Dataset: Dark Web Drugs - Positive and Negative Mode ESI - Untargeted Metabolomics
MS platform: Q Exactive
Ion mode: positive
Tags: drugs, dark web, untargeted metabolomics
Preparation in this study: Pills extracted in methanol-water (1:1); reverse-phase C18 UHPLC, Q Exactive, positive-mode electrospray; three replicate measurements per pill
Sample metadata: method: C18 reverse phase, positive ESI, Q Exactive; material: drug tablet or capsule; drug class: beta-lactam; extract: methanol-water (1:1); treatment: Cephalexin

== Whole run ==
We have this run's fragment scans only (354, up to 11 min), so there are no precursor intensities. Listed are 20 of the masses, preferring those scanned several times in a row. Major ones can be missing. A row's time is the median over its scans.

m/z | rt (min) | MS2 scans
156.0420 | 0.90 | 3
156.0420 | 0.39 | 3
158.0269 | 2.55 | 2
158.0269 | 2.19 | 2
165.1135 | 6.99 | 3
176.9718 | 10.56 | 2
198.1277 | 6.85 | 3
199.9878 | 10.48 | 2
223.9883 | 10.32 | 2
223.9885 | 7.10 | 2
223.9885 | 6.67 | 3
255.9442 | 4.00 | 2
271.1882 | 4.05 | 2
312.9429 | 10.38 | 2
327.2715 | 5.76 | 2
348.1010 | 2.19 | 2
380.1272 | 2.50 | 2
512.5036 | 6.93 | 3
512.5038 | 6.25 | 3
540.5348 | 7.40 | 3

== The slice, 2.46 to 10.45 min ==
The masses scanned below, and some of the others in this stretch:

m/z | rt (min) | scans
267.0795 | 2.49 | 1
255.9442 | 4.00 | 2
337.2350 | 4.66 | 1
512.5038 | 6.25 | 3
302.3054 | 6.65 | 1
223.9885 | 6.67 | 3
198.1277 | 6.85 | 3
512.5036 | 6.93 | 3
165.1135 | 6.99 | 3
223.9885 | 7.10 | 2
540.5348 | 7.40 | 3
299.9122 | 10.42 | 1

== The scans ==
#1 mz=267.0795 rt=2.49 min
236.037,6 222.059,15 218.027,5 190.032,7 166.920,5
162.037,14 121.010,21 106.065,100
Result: C12H15N2O3S+; most likely C12H14N2O3S as [M+H]+. No structure assigned. Likely class: Carboxylic acids and derivatives.
Fragment ions:
  m/z 106.065 C7H8N+ (C5H7NO3S lost)
  m/z 121.010 C7H5S+ (C5H10N2O3 lost)
  m/z 162.037 C9H8NS+ (C3H7NO3 lost)
  m/z 190.032 C10H8NOS+ (C2H7NO2 lost)
  m/z 218.027 C11H8NO2S+
  m/z 222.059 C11H12NO2S+ (CH3NO lost)
  m/z 236.037 C11H10NO3S+ (CH5N lost)

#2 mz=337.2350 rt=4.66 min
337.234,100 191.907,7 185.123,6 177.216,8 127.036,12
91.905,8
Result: Ion formula probably C18H34NaO4+.

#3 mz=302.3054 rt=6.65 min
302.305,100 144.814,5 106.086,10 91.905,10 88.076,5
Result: Ion formula C18H40NO2+; adduct and structure open.
Fragment ions:
  m/z 88.076 C4H10NO+
  m/z 106.086 C4H12NO2+ (C14H28 lost)
  m/z 302.305 C18H40NO2+ precursor

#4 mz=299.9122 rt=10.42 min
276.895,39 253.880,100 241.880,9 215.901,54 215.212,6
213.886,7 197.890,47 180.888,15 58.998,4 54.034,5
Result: Reads as inorganic or metal-containing ion.

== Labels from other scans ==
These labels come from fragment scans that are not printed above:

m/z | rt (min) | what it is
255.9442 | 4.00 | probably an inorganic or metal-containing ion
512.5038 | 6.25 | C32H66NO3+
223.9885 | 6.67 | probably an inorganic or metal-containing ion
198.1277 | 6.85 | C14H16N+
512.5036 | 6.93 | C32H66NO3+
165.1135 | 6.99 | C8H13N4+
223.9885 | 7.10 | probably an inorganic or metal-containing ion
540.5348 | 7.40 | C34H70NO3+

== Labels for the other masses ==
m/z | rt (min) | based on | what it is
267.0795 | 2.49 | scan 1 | probably C12H14N2O3S [M+H]+
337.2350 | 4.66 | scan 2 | tentatively C18H34NaO4+
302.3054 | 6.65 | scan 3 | C18H40NO2+
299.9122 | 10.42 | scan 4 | probably an inorganic or metal-containing ion